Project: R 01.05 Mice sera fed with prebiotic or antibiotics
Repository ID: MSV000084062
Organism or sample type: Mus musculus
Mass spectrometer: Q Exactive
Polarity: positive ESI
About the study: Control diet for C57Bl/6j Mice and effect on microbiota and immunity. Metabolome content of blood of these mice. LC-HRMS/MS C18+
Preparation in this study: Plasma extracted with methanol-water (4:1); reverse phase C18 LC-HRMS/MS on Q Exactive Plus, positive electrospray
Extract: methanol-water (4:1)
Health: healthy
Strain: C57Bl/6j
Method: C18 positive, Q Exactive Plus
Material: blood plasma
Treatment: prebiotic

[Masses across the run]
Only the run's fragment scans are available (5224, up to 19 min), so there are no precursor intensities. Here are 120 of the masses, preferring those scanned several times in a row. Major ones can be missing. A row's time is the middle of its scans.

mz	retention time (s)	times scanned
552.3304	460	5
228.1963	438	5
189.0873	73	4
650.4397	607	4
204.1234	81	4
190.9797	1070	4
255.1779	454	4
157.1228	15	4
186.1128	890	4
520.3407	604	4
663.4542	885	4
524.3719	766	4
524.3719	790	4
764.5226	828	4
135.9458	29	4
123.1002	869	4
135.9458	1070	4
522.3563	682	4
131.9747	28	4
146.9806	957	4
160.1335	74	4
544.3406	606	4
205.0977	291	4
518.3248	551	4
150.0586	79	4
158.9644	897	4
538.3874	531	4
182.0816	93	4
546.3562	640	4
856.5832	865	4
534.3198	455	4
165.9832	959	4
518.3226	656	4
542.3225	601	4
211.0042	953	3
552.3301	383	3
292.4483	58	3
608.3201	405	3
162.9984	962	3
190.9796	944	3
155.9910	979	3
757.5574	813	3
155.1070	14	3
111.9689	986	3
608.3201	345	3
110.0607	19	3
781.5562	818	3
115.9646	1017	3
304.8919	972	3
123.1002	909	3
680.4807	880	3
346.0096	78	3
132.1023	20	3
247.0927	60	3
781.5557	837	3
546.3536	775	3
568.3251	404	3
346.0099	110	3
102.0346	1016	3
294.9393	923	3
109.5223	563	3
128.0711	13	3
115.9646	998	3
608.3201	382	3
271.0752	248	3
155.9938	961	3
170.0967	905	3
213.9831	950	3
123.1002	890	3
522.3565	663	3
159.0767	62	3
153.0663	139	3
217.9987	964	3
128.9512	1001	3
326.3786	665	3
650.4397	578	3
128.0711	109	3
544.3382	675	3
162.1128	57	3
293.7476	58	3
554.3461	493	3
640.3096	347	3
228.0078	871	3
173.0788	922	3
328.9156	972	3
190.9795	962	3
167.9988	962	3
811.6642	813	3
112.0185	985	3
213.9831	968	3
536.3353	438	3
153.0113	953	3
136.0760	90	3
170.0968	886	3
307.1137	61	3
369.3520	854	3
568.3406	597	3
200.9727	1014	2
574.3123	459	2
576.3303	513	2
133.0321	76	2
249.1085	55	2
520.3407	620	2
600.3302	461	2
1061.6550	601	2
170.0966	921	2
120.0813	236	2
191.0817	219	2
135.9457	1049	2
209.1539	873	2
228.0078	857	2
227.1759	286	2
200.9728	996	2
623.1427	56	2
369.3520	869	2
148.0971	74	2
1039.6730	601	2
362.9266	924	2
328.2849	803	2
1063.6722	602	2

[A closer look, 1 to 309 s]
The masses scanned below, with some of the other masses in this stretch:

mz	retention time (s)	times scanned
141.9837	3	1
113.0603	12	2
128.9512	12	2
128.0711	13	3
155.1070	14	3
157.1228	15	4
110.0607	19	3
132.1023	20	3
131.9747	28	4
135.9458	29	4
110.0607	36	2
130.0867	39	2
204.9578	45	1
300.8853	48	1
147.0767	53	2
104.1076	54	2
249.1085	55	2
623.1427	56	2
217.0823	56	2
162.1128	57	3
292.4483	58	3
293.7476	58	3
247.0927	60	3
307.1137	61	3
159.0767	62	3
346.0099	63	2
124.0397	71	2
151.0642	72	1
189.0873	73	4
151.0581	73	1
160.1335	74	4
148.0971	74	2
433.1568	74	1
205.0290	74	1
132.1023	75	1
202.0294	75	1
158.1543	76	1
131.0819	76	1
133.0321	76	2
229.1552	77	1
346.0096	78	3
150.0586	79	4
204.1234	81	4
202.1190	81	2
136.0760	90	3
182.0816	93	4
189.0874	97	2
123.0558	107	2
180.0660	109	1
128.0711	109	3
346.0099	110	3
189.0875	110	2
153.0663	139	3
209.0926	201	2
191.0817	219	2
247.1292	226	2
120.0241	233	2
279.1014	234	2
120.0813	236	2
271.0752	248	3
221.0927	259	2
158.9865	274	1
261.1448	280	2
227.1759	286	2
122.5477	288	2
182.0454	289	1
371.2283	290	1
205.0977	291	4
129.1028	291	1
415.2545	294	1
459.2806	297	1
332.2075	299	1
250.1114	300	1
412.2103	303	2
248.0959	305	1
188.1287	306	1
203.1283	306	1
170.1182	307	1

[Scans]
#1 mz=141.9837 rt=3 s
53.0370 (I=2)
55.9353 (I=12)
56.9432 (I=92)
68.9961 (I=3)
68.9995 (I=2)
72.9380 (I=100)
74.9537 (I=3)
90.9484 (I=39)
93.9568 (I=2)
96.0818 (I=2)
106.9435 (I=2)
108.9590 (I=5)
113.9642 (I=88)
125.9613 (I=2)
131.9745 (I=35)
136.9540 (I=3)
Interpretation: Reads as inorganic or metal-containing ion.

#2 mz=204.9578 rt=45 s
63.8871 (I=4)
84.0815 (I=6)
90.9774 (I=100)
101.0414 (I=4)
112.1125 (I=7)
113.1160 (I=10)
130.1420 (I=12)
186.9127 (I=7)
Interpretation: Unassigned.

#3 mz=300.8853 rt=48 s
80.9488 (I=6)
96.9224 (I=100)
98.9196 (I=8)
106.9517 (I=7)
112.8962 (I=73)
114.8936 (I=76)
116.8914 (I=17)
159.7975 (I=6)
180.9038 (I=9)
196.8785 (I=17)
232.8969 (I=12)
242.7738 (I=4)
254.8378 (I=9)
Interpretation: Reads as inorganic or metal-containing ion.

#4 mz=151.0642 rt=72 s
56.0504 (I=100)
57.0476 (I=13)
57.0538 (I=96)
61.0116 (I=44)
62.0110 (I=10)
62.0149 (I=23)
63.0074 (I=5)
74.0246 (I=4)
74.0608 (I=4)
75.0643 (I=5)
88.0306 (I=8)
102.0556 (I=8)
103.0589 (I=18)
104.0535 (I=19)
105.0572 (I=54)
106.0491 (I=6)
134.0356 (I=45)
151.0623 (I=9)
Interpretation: Likely formula C6H6N4O ([M+H]+, ion C6H7N4O+).

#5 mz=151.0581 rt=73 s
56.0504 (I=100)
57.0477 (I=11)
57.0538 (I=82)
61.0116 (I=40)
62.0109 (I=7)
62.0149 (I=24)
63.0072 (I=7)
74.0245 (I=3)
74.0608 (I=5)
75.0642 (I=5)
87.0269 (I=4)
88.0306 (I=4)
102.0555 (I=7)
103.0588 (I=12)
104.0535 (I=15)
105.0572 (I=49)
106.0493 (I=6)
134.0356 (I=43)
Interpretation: Low-mass fragments fit 56.0504 C3H6N+.

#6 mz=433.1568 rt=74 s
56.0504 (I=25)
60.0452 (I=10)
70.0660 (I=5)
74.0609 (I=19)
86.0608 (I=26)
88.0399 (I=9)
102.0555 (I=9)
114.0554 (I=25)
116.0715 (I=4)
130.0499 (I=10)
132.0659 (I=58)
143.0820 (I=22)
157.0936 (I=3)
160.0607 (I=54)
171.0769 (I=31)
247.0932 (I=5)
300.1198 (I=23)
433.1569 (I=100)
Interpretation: Ion formula probably C16H25N4O10+.
Fragment ions: 433.1569 C16H25N4O10+ precursor | 300.1198 C12H18N3O6+ | 247.0932 C9H15N2O6+ | 171.0769 C7H11N2O3+ | 160.0607 C6H10NO4+ | 143.0820 C6H11N2O2+ | 132.0659 C5H10NO3+ | 130.0499 C5H8NO3+ | 116.0715 C5H10NO2+ | 114.0554 C5H8NO2+ | 102.0555 C4H8NO2+ | 88.0399 C3H6NO2+ | 86.0608 C4H8NO+ | 74.0609 C3H8NO+ | 70.0660 C4H8N+ | 60.0452 C2H6NO+ | 56.0504 C3H6N+

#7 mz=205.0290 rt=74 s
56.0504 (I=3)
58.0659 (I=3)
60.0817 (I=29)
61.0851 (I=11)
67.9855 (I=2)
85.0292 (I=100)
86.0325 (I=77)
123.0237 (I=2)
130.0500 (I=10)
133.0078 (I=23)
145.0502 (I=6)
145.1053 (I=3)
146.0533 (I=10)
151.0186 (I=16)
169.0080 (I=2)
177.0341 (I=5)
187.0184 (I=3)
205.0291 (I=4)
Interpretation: Low-mass fragments fit 130.0500 C5H8NO3+, 85.0292 C4H5O2+. Possible markers: 85.0292 (the acylcarnitine marker).

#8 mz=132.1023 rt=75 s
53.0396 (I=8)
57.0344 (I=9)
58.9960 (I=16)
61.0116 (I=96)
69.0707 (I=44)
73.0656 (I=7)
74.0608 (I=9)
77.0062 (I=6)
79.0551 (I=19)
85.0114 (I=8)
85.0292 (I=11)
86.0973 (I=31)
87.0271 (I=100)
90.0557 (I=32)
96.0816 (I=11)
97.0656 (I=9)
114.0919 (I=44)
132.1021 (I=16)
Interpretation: Likely formula C6H13NO2 ([M+H]+, ion C6H14NO2+). Some main peaks are unassigned, so the spectrum may be mixed.

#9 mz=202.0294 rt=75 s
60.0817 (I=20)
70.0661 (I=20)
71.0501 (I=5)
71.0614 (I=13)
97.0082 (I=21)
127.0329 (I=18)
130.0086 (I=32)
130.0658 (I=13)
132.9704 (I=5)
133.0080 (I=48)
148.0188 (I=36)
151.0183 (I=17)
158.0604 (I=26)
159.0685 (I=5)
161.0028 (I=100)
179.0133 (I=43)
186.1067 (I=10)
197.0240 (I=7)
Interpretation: Low-mass fragments fit 71.0614 C3H7N2+, 71.0501 C4H7O+, 70.0661 C4H8N+. Possible markers: 70.0661 (proline immonium).

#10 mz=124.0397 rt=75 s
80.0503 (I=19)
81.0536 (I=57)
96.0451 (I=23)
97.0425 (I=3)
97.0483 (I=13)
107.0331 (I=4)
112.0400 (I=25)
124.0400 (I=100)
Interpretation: Ion formula C6H6NO2+; adduct and structure open.

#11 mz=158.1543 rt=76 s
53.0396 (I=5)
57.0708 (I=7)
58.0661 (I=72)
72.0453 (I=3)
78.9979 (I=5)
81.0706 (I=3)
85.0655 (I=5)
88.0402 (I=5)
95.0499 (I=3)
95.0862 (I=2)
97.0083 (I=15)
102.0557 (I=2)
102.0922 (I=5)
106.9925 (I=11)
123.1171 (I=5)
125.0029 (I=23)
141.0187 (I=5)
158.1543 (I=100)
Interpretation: Ion formula C9H20NO+; adduct and structure open. This scan alone may not settle the call.
Fragment ions: 158.1543 C9H20NO+ precursor | 123.1171 C9H15+ | 102.0922 C5H12NO+ | 85.0655 C5H9O+ | 81.0706 C6H9+ | 58.0661 C3H8N+ | 57.0708 C4H9+ | 53.0396 C4H5+
Structure candidates for C9H19NO [M+H]+, most likely first: 2,2,6,6-Tetramethyl-4-piperidinol, CC1(C)CC(O)CC(C)(C)N1, p=35% | none of these, p=65%

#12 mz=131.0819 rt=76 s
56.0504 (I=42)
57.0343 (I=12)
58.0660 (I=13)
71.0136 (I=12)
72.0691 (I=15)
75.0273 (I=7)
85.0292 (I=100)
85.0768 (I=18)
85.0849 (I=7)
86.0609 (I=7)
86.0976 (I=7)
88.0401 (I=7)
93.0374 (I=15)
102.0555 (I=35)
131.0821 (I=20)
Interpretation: Likely formula C5H10N2O2 ([M+H]+, ion C5H11N2O2+). Class: Carboxylic acids and derivatives.
Fragment ions: 131.0821 C5H11N2O2+ precursor | 102.0555 C4H8NO2+ | 88.0401 C3H6NO2+ | 86.0609 C4H8NO+ | 85.0768 C4H9N2+ | 85.0292 C4H5O2+ | 71.0136 C3H3O2+ | 58.0660 C3H8N+ | 57.0343 C3H5O+ | 56.0504 C3H6N+
Structure candidates for C5H10N2O2 [M+H]+, most likely first: CN1CNC(C(=O)O)C1 (in silico), p=5% | 2-methylimidazolidine-4-carboxylic acid, CC1NCC(C(=O)O)N1, p=5% | none of these, p=90%

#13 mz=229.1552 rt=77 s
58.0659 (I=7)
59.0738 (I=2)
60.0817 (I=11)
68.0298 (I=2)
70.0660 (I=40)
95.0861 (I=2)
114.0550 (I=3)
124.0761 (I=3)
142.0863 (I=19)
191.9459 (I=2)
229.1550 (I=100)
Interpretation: Ion formula C11H21N2O3+; adduct and structure open.
Fragment ions: 229.1550 C11H21N2O3+ precursor | 142.0863 C7H12NO2+ | 124.0761 C7H10NO+ | 114.0550 C5H8NO2+ | 95.0861 C7H11+ | 70.0660 C4H8N+ | 60.0817 C3H10N+ | 58.0659 C3H8N+
Structure candidates for C11H20N2O3 [M]+, most likely first: Tmap, CC(C(=O)N1CCCC1C(=O)[O-])[N+](C)(C)C, p=60% | none of these, p=40%

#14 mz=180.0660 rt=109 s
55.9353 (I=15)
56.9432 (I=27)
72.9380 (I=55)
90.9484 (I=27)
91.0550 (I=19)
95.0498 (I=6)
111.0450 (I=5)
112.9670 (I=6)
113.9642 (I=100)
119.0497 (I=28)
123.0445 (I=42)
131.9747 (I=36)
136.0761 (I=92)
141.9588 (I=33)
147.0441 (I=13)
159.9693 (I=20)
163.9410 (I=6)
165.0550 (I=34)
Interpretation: Ion formula probably C9H10NO3+. This spectrum alone may not be enough to confirm it. Some main peaks are unassigned, so the spectrum may be mixed.

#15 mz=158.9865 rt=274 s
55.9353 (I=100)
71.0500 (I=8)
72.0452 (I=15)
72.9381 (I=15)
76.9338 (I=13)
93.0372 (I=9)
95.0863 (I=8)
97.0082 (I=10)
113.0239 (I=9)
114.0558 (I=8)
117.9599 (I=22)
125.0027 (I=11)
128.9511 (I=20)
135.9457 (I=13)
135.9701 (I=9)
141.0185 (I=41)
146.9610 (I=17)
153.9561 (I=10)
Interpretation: Reads as inorganic or metal-containing ion.

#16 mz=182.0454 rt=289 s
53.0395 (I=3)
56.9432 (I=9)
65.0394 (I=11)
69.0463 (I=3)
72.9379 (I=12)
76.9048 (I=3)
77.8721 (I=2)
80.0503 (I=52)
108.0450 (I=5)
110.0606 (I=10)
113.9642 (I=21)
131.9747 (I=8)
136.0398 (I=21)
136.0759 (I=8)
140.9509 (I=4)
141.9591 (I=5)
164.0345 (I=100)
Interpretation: Likely formula C8H7NO4 ([M+H]+, ion C8H8NO4+).
Fragment ions: 164.0345 C8H6NO3+ | 136.0398 C7H6NO2+ | 110.0606 C6H8NO+ | 108.0450 C6H6NO+ | 80.0503 C5H6N+ | 65.0394 C5H5+
Structure candidates for C8H7NO4 [M+H]+, most likely first: 4-aminophthalic acid, Nc1ccc(C(=O)O)c(C(=O)O)c1, p=14% | DIBOA, O=C1C(O)Oc2ccccc2N1O, p=14% | none of these, p=72%

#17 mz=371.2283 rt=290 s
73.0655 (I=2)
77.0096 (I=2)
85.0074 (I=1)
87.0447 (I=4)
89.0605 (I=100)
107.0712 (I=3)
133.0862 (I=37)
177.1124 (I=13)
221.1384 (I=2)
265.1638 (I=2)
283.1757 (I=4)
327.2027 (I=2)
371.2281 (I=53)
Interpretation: Best structure, with high confidence: Octaethylene glycol, OCCOCCOCCOCCOCCOCCOCCOCCO (C16H34O9, [M+H]+).
Fragment ions: 371.2281 C16H35O9+ precursor | 177.1124 C8H17O4+ (*CCOCCOCCOCCO) | 133.0862 C6H13O3+ (*CCOCCOCCO) | 89.0605 C4H9O2+ (*CCOCCO)
Structure candidates for C16H34O9 [M+H]+, most likely first: Octaethylene glycol, OCCOCCOCCOCCOCCOCCOCCOCCO, p=92% | none of these, p=8%

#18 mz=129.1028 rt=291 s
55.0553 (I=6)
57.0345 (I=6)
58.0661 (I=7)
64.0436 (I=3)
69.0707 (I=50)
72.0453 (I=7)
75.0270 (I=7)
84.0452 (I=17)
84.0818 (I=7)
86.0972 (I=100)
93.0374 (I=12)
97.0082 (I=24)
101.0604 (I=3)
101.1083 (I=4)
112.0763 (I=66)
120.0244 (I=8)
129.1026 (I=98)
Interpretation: Ion formula C6H13N2O+; adduct and structure open.
Fragment ions: 129.1026 C6H13N2O+ precursor | 112.0763 C6H10NO+ | 86.0972 C5H12N+ | 84.0818 C5H10N+ | 84.0452 C4H6NO+ | 72.0453 C3H6NO+ | 69.0707 C5H9+ | 58.0661 C3H8N+ | 57.0345 C3H5O+ | 55.0553 C4H7+

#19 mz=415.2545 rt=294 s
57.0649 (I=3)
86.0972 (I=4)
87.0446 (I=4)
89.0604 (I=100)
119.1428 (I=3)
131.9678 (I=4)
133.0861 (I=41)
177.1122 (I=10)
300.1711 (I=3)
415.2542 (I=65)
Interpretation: Best structure, with high confidence: Nonaethylene glycol, OCCOCCOCCOCCOCCOCCOCCOCCOCCO (C18H38O10, [M+H]+).
Fragment ions: 415.2542 C18H39O10+ precursor | 133.0861 C6H13O3+ (*CCOCCOCCO) | 89.0604 C4H9O2+ (*CCOCCO) | 87.0446 C4H7O2+
Structure candidates for C18H38O10 [M+H]+, most likely first: Nonaethylene glycol, OCCOCCOCCOCCOCCOCCOCCOCCOCCO, p=91% | none of these, p=9%

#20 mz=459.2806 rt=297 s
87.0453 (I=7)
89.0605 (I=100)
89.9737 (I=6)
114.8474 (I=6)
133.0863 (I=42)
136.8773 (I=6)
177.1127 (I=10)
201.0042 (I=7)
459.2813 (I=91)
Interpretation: Best structure, with high confidence: decaethylene glycol, OCCOCCOCCOCCOCCOCCOCCOCCOCCOCCO (C20H42O11, [M+H]+). Class: Organooxygen compounds.
Fragment ions: 459.2813 C20H43O11+ precursor | 177.1127 C8H17O4+ (*CCOCCOCCOCCO) | 133.0863 C6H13O3+ (*CCOCCOCCO) | 89.0605 C4H9O2+ (*CCOCCO) | 87.0453 C4H7O2+
Structure candidates for C20H42O11 [M+H]+, most likely first: decaethylene glycol, OCCOCCOCCOCCOCCOCCOCCOCCOCCOCCO, p=90% | none of these, p=10%

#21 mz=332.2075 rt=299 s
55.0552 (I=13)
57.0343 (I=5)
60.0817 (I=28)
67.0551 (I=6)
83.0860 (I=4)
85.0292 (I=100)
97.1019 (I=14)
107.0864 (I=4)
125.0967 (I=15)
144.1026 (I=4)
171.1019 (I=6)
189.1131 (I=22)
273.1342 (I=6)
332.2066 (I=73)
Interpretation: Level 3: CAR 9:1;O2 | C16H29NO6 | [M+H]+.
Fragment ions: 332.2066 C16H30NO6+ precursor | 273.1342 C13H21O6+ | 189.1131 C9H17O4+ | 171.1019 C9H15O3+ | 144.1026 C7H14NO2+ | 125.0967 C8H13O+ | 97.1019 C7H13+ | 85.0292 C4H5O2+ | 67.0551 C5H7+ | 60.0817 C3H10N+ | 57.0343 C3H5O+ | 55.0552 C4H7+

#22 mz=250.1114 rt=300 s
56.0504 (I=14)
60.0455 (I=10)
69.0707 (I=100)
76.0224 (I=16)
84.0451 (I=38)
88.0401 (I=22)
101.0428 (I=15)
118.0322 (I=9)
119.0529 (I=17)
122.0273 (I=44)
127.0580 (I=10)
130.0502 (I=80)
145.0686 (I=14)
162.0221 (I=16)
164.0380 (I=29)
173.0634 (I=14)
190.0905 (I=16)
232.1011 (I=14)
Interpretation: Likely formula C10H19NO4S ([M+H]+, ion C10H20NO4S+).
Fragment ions: 232.1011 C10H18NO3S+ | 190.0905 C8H16NO2S+ | 173.0634 C8H13O2S+ | 164.0380 C5H10NO3S+ | 162.0221 C5H8NO3S+ | 145.0686 C7H13OS+ | 130.0502 C5H8NO3+ | 127.0580 C7H11S+ | 122.0273 C3H8NO2S+ | 119.0529 C5H11OS+ | 118.0322 C4H8NOS+ | 101.0428 C5H9S+ | 88.0401 C3H6NO2+ | 84.0451 C4H6NO+ | 76.0224 C2H6NS+ | 69.0707 C5H9+ | 60.0455 C2H6NO+ | 56.0504 C3H6N+
Structure candidates for C10H19NO4S [M+H]+, most likely first: CCCC(O)CSCC(NC(C)=O)C(=O)O (in silico), p=15% | CC(=O)NC(CSCCC(C)(C)O)C(=O)O, p=4% | none of these, p=81%

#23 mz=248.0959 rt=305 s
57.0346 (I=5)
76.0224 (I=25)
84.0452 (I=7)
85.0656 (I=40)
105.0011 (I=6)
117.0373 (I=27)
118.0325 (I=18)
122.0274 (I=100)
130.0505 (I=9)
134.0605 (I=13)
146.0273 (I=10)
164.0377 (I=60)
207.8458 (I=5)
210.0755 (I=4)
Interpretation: Likely formula C10H17NO4S ([M+H]+, ion C10H18NO4S+). Class: Carboxylic acids and derivatives.
Fragment ions: 164.0377 C5H10NO3S+ | 146.0273 C5H8NO2S+ | 134.0605 C8H8NO+ | 130.0505 C5H8NO3+ | 122.0274 C3H8NO2S+ | 118.0325 C4H8NOS+ | 117.0373 C5H9OS+ | 105.0011 C3H5O2S+ | 85.0656 C5H9O+ | 84.0452 C4H6NO+ | 76.0224 C2H6NS+ | 57.0346 C3H5O+
Structure candidates for C10H17NO4S [M+H]+, most likely first: CC(=O)NC(CSC(C)(C)CC=O)C(=O)O (in silico), p=5% | CCC(=O)CCSCC(NC(C)=O)C(=O)O (in silico), p=5% | CC(=O)CC(C)SCC(NC(C)=O)C(=O)O (in silico), p=4% | none of these, p=86%

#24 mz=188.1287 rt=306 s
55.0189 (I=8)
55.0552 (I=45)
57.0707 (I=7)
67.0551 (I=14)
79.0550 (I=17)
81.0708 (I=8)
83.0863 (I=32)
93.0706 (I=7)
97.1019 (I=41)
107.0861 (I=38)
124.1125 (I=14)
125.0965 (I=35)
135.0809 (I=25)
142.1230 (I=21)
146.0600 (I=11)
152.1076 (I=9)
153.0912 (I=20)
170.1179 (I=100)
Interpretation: Tentatively 9-amino-9-oxononanoic acid, NC(=O)CCCCCCCC(=O)O (C9H17NO3, [M+H]+).
Fragment ions: 170.1179 C9H16NO2+ | 153.0912 C9H13O2+ | 152.1076 C9H14NO+ | 142.1230 C8H16NO+ | 135.0809 C9H11O+ | 125.0965 C8H13O+ | 124.1125 C8H14N+ | 107.0861 C8H11+ | 97.1019 C7H13+ | 93.0706 C7H9+ | 83.0863 C6H11+ | 81.0708 C6H9+ | 79.0550 C6H7+ | 67.0551 C5H7+ | 57.0707 C4H9+ | 55.0552 C4H7+ | 55.0189 C3H3O+
Structure candidates for C9H17NO3 [M+H]+, most likely first: 9-amino-9-oxononanoic acid, NC(=O)CCCCCCCC(=O)O, p=51% | 8-amino-7-oxononanoic acid, CC(N)C(=O)CCCCCC(=O)O, p=7% | 8-amino-2-methyl-8-oxooctanoic acid, CC(CCCCCC(N)=O)C(=O)O, p=5% | none of these, p=37%

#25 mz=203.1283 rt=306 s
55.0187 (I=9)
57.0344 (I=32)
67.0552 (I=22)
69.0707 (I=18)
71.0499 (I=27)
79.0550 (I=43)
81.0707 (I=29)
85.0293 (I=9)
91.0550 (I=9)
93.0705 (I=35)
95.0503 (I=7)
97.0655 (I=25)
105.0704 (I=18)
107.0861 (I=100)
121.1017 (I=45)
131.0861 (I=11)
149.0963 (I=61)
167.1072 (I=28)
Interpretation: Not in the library, but it fragments like 10-Hydroxydecanoic acid (O=C(O)CCCCCCCCCO) offset by +13.9793 = +O -H2. 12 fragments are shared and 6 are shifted. Ion C10H19O4+, neutral C10H18O4. The link is tentative.
Fragment ions: 167.1072 C10H15O2+ | 149.0963 C10H13O+ | 107.0861 C8H11+ | 97.0655 C6H9O+ | 95.0503 C6H7O+ | 93.0705 C7H9+ | 85.0293 C4H5O2+ | 81.0707 C6H9+ | 79.0550 C6H7+ | 71.0499 C4H7O+ | 69.0707 C5H9+ | 67.0552 C5H7+ | 57.0344 C3H5O+

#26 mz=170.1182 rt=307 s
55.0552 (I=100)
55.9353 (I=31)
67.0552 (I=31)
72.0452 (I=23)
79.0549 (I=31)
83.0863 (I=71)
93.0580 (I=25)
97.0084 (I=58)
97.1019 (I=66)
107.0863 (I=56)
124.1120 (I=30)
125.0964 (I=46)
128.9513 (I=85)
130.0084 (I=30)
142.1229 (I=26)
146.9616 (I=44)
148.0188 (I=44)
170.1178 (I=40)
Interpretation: Elutes with scan 24, and together they fit one molecule, C9H17NO3, as [M+H]+ there and [M+H-H2O]+ here. The ion is then C9H16NO2+.
Fragment ions: 170.1178 C9H16NO2+ precursor | 142.1229 C8H16NO+ | 125.0964 C8H13O+ | 124.1120 C8H14N+ | 107.0863 C8H11+ | 97.1019 C7H13+ | 93.0580 C6H7N+• | 83.0863 C6H11+ | 79.0549 C6H7+ | 72.0452 C3H6NO+ | 67.0552 C5H7+ | 55.0552 C4H7+

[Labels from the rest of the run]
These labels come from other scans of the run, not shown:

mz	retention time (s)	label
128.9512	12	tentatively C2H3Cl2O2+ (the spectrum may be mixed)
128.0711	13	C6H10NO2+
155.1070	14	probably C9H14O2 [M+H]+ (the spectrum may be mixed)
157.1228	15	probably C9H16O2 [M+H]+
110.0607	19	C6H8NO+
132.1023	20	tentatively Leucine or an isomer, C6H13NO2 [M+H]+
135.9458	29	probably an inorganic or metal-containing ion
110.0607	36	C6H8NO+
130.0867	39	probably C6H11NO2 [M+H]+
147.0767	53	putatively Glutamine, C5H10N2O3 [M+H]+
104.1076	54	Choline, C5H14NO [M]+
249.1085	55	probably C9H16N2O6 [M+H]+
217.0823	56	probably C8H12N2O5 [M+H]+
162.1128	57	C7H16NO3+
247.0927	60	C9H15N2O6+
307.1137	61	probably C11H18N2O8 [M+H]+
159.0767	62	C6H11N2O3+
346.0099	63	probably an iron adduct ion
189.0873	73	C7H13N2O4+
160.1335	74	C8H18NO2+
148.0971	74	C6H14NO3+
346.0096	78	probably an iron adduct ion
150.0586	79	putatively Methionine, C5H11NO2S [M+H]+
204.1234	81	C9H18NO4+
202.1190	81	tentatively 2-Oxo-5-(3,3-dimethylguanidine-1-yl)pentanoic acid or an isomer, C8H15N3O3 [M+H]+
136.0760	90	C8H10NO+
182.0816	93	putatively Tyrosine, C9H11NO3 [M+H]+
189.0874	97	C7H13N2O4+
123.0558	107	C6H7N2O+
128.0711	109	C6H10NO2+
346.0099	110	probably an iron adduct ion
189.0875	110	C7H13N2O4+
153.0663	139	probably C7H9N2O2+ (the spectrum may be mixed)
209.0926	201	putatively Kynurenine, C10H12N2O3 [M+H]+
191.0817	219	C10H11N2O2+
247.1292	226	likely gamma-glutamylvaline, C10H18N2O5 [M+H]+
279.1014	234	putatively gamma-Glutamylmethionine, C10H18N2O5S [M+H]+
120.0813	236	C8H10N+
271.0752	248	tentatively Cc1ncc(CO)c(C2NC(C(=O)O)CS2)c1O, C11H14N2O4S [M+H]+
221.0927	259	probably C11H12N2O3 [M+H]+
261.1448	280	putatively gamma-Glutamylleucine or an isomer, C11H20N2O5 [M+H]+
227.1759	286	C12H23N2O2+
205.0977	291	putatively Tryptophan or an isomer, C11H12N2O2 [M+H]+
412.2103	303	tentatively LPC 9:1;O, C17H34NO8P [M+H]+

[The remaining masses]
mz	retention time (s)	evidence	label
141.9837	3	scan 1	probably an inorganic or metal-containing ion
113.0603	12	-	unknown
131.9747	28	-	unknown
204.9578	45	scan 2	unknown
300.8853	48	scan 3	probably an inorganic or metal-containing ion
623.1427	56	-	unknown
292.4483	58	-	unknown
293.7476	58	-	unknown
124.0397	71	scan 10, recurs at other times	probably C6H6NO2+ (perhaps background, or a peak's tail)
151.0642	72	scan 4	probably C6H6N4O [M+H]+
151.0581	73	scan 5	unknown
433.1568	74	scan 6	tentatively C16H25N4O10+
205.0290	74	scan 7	unknown
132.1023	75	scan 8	probably C6H13NO2 [M+H]+ (the spectrum may be mixed)
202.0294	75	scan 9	unknown
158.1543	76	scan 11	probably C9H20NO+
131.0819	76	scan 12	probably C5H10N2O2 [M+H]+
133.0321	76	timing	probably [M+H-NH3]+ of the molecule that gives 150.0586 (putatively Methionine)
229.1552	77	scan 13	C11H21N2O3+
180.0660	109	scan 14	tentatively C9H10NO3+ (the spectrum may be mixed)
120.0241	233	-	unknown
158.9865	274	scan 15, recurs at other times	probably an inorganic or metal-containing ion (perhaps background, or a peak's tail)
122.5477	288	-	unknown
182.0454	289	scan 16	probably C8H7NO4 [M+H]+
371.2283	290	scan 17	Octaethylene glycol, C16H34O9 [M+H]+, usually a lab contaminant
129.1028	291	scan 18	C6H13N2O+
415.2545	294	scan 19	Nonaethylene glycol, C18H38O10 [M+H]+, usually a lab contaminant
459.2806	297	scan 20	decaethylene glycol, C20H42O11 [M+H]+, usually a lab contaminant
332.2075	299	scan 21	CAR 9:1;O2, C16H29NO6 [M+H]+
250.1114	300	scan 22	probably C10H19NO4S [M+H]+
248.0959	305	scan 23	probably C10H17NO4S [M+H]+
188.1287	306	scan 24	tentatively 9-amino-9-oxononanoic acid, C9H17NO3 [M+H]+
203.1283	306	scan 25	C10H19O4+
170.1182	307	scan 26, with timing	probably [M+H-H2O]+ of the molecule that gives 188.1287 (tentatively 9-amino-9-oxononanoic acid)

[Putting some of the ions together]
- At 79 s, 2 masses probably come from one molecule, putatively Methionine (C5H11NO2S): 150.0586 [M+H]+ and 133.0321 [M+H-NH3]+.
- At 306 s, 2 masses probably come from one molecule, tentatively 9-amino-9-oxononanoic acid (C9H17NO3): 188.1287 [M+H]+ and 170.1182 [M+H-H2O]+.